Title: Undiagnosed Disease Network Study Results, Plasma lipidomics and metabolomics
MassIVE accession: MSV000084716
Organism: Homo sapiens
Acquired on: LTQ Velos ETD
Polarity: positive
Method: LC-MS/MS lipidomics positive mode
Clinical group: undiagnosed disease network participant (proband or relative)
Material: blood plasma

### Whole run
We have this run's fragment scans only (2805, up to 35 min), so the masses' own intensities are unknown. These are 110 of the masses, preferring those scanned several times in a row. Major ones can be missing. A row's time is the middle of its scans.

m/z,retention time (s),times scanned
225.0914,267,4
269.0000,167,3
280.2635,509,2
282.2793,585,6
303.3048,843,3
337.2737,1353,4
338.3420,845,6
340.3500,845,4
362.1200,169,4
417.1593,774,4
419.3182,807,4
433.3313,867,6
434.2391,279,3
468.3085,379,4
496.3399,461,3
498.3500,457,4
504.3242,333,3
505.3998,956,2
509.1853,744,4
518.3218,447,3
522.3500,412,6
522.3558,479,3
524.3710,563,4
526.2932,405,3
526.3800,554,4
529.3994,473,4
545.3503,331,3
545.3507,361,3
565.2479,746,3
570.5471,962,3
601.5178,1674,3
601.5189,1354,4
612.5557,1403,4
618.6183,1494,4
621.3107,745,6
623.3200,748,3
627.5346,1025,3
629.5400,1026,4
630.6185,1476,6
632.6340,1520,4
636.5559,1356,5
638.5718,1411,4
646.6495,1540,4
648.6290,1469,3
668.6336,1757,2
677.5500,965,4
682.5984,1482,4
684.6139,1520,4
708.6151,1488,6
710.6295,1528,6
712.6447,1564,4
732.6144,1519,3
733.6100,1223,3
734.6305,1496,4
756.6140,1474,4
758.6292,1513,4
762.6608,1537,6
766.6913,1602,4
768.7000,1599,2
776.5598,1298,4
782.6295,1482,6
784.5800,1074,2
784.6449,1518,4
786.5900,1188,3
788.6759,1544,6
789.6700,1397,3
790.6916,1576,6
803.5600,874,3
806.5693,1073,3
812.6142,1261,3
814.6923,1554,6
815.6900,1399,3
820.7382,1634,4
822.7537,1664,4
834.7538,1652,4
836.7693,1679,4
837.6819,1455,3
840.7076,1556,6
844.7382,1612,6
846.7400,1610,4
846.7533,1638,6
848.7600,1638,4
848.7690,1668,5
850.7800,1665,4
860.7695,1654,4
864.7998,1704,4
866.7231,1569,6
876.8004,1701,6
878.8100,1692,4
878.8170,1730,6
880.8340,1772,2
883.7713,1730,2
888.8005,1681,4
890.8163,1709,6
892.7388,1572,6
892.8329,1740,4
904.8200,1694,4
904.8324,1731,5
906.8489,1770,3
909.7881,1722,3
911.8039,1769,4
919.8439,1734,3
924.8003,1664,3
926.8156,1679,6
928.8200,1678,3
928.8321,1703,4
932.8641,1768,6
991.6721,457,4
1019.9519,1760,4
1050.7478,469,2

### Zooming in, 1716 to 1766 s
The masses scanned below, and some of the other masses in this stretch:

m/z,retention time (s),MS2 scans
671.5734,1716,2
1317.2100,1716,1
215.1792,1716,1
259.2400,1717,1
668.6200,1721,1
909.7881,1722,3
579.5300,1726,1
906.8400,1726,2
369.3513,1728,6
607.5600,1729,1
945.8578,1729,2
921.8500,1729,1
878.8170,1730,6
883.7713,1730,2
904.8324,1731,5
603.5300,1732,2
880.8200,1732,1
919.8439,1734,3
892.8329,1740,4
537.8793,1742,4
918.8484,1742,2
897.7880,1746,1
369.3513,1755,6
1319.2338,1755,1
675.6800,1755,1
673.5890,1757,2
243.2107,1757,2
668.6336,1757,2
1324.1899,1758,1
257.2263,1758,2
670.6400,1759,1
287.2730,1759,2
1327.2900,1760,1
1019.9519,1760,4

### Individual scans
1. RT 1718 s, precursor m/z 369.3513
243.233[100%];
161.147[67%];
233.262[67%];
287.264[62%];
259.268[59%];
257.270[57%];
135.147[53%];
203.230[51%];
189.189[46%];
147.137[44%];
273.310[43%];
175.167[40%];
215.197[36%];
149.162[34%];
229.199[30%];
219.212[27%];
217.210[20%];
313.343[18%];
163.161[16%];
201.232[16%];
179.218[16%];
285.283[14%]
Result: Best ion formula, uncertain: C27H45+. This scan alone may not settle the call. Some main peaks are unassigned, so the spectrum may be mixed.

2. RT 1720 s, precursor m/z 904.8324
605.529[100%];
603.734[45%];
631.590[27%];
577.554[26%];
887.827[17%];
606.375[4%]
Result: Best ion formula, uncertain: C57H110NO6+.

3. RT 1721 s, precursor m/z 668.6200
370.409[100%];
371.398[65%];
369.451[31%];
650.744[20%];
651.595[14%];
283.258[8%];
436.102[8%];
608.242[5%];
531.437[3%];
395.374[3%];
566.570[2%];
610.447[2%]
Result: Best ion formula, uncertain: C41H82NO5+. This scan alone may not settle the call.

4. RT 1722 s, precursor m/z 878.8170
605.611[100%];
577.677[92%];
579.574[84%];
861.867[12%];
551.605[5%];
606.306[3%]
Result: Best ion formula, uncertain: C55H108NO6+.
Peaks:
- 579.574 = C38H75O3+

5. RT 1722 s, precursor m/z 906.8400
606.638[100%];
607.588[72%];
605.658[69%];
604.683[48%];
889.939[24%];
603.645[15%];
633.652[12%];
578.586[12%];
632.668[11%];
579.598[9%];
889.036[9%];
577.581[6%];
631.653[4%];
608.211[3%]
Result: Best ion formula, uncertain: C57H110NO6+. The selected precursor is its M+2 isotope peak.

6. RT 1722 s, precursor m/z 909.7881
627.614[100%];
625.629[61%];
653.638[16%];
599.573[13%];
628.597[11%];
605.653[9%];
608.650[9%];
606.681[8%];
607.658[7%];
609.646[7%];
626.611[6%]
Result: Ion formula C57H106NaO6+; adduct and structure open. This scan alone may not settle the call.

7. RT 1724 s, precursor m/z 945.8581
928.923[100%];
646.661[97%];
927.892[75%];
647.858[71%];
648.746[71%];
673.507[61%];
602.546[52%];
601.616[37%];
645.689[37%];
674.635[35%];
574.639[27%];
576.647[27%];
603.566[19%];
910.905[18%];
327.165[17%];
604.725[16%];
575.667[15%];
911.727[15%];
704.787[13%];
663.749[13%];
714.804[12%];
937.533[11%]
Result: Best ion formula, uncertain: C59H113N2O6+. Another ion of the same compound would help confirm this.

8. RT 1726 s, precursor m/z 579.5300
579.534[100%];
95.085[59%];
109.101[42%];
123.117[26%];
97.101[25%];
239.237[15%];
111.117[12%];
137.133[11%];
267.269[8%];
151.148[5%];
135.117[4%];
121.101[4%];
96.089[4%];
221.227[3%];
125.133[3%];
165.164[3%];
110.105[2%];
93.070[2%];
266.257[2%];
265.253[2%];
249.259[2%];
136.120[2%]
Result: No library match. No confident formula. Low-mass fragments fit 165.164 C12H21+, 151.148 C11H19+, 137.133 C10H17+, 135.117 C10H15+, 125.133 C9H17+, 123.117 C9H15+, 121.101 C9H13+, 111.117 C8H15+, 109.101 C8H13+, 97.101 C7H13+, 95.085 C7H11+.

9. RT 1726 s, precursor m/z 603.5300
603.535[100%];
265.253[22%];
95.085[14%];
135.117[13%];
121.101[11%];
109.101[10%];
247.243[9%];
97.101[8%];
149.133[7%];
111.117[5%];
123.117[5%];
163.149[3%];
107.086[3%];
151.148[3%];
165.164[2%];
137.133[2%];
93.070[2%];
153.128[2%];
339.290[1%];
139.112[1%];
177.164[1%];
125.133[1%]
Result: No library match. No confident formula. Low-mass fragments fit 165.164 C12H21+, 163.149 C12H19+, 153.128 C10H17O+, 151.148 C11H19+, 149.133 C11H17+, 139.112 C9H15O+, 137.133 C10H17+, 135.117 C10H15+, 123.117 C9H15+, 121.101 C9H13+, 111.117 C8H15+, 109.101 C8H13+, 107.086 C8H11+, 97.101 C7H13+, 95.085 C7H11+, 93.070 C7H9+.

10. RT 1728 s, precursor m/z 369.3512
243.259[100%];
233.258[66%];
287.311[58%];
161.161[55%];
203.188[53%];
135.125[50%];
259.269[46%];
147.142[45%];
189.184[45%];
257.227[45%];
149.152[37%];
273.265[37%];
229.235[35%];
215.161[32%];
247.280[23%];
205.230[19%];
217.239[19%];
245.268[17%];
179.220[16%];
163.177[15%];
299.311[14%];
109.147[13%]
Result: Ion formula C27H45+; adduct and structure open. This scan alone may not settle the call. Some main peaks are unassigned, so the spectrum may be mixed.

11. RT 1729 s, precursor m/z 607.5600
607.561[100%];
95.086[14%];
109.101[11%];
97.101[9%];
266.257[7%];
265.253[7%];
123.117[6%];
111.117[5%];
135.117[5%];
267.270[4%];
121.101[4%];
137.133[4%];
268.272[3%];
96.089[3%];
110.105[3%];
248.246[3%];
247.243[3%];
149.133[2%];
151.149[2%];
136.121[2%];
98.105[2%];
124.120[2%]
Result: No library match. No confident formula. Low-mass fragments fit 151.149 C11H19+, 149.133 C11H17+, 137.133 C10H17+, 135.117 C10H15+, 123.117 C9H15+, 121.101 C9H13+, 111.117 C8H15+, 109.101 C8H13+, 97.101 C7H13+, 95.086 C7H11+.

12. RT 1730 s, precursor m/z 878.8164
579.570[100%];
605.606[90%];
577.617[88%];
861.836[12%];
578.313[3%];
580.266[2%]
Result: Best ion formula, uncertain: C55H108NO6+. This scan alone may not settle the call.
Peaks:
- 579.570 = C38H75O3+

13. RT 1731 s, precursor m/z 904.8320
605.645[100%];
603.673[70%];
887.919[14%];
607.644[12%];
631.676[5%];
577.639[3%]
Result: Best ion formula, uncertain: C57H110NO6+.
Peaks:
- 631.676 = C44H87O+

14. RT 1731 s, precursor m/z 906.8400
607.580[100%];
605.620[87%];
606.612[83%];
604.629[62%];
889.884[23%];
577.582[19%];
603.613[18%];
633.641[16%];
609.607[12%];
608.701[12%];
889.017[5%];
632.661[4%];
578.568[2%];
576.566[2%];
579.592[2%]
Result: Best ion formula, uncertain: C57H110NO6+. The selected precursor is its M+2 isotope peak.

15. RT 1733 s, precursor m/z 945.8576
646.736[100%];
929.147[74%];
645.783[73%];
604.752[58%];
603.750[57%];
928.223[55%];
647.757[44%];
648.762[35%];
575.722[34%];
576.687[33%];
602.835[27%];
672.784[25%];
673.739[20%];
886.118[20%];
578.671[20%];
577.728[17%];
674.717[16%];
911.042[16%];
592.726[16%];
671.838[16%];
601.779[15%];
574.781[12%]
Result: Best ion formula, uncertain: C59H113N2O6+. Another ion of the same compound would help confirm this.

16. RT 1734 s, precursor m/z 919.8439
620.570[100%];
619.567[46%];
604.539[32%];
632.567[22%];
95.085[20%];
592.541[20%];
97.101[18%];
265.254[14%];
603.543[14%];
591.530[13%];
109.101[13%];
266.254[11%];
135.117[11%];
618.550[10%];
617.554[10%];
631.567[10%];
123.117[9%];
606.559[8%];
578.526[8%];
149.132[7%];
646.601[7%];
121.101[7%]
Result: Ion formula C57H111N2O6+; adduct and structure open. Another ion of the same compound would help confirm this.
Peaks:
- 95.085 = C7H11+
- 97.101 = C7H13+
- 109.101 = C8H13+
- 121.101 = C9H13+
- 123.117 = C9H15+
- 135.117 = C10H15+
- 149.132 = C11H17+
- 591.530 = C33H71N2O6+
- 619.567 = C40H75O4+
- 631.567 = C41H75O4+

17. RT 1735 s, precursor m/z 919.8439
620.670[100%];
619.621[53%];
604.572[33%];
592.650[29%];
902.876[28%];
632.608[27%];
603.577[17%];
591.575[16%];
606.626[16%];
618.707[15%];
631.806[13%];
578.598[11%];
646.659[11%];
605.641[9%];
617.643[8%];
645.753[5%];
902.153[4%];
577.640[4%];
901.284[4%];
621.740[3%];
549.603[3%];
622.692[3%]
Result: Best ion formula, uncertain: C57H111N2O6+. Another ion of the same compound would help confirm this.

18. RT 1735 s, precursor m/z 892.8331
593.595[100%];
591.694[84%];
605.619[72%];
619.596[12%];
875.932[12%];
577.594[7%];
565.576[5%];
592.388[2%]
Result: Best ion formula, uncertain: C56H110NO6+.

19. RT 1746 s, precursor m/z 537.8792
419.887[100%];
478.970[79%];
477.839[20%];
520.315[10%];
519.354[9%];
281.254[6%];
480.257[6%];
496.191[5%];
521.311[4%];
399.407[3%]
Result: Likely inorganic or metal-containing ion. This scan alone may not settle the call.

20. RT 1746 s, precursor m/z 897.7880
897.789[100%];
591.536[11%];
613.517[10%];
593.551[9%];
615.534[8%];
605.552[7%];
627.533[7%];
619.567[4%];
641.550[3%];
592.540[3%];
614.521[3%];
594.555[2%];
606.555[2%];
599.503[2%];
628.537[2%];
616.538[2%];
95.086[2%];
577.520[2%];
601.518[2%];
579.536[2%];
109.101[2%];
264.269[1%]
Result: Ion C56H106NaO6+, likely [M+Na]+ of C56H106O6; structure open.
Peaks:
- 95.086 = C7H11+
- 109.101 = C8H13+
- 577.520 = C37H69O4+
- 579.536 = C37H71O4+
- 591.536 = C38H71O4+
- 593.551 = C38H73O4+
- 599.503 = C37H68NaO4+
- 605.552 = C39H73O4+
- 613.517 = C38H70NaO4+
- 619.567 = C40H75O4+
- 627.533 = C39H72NaO4+
- 641.550 = C40H74NaO4+
- 897.789 = precursor

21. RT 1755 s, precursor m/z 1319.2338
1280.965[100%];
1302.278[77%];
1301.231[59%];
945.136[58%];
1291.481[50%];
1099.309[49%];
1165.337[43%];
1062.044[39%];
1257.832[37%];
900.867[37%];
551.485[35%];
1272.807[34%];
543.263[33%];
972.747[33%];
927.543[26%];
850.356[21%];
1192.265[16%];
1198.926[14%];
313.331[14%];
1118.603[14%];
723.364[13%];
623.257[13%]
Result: Best ion formula, uncertain: C90H160NO4+. Another ion of the same compound would help confirm this.

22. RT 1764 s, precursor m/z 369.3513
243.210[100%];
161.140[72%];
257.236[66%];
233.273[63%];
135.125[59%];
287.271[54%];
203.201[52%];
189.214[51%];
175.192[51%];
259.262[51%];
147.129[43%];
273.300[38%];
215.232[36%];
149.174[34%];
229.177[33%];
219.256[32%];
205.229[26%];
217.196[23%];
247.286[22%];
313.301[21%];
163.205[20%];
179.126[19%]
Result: Best ion formula, uncertain: C27H45+. Some main peaks are unassigned, so the spectrum may be mixed.

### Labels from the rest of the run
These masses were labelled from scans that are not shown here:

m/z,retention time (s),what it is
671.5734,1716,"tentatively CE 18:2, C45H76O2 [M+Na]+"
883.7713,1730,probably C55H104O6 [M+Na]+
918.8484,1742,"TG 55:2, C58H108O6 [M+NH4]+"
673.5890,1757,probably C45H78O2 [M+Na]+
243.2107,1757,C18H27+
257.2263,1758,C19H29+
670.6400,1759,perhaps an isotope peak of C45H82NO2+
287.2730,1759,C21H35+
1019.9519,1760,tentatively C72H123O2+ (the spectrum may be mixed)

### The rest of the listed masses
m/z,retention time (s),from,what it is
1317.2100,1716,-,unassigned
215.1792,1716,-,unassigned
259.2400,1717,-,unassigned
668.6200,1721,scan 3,tentatively C41H82NO5+
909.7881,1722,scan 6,probably C57H106NaO6+
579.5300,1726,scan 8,unassigned
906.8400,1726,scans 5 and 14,perhaps an isotope peak of C57H110NO6+
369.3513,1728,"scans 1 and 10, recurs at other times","tentatively C27H45+ (the spectrum may be mixed) (perhaps background, or a peak's tail)"
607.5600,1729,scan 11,unassigned
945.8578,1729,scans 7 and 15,tentatively C59H113N2O6+
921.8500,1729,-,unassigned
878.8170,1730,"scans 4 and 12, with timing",probably [M+NH4]+ of the molecule that gives 883.7713 (C55H104O6)
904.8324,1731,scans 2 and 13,tentatively C57H110NO6+
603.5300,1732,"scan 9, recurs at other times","unassigned (perhaps background, or a peak's tail)"
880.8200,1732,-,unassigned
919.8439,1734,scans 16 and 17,probably C57H111N2O6+
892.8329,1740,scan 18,tentatively C56H110NO6+
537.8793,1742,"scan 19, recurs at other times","probably an inorganic or metal-containing ion (perhaps background, or a peak's tail)"
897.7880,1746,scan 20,probably C56H106O6 [M+Na]+
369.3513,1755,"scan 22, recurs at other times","tentatively C27H45+ (the spectrum may be mixed) (perhaps background, or a peak's tail)"
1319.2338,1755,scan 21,tentatively C90H160NO4+
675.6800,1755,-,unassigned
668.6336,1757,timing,probably [M+NH4]+ of the molecule that gives 673.5890 (C45H78O2)
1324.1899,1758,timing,probably [2M+Na]+ of the molecule that gives 673.5890 (C45H78O2)
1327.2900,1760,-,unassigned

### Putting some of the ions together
- At 1730 s, 2 masses probably come from one molecule, C55H104O6: 883.7713 [M+Na]+ and 878.8170 [M+NH4]+.
- At 1757 s, 3 masses probably come from one molecule, C45H78O2: 673.5890 [M+Na]+, 668.6336 [M+NH4]+ and 1324.1899 [2M+Na]+.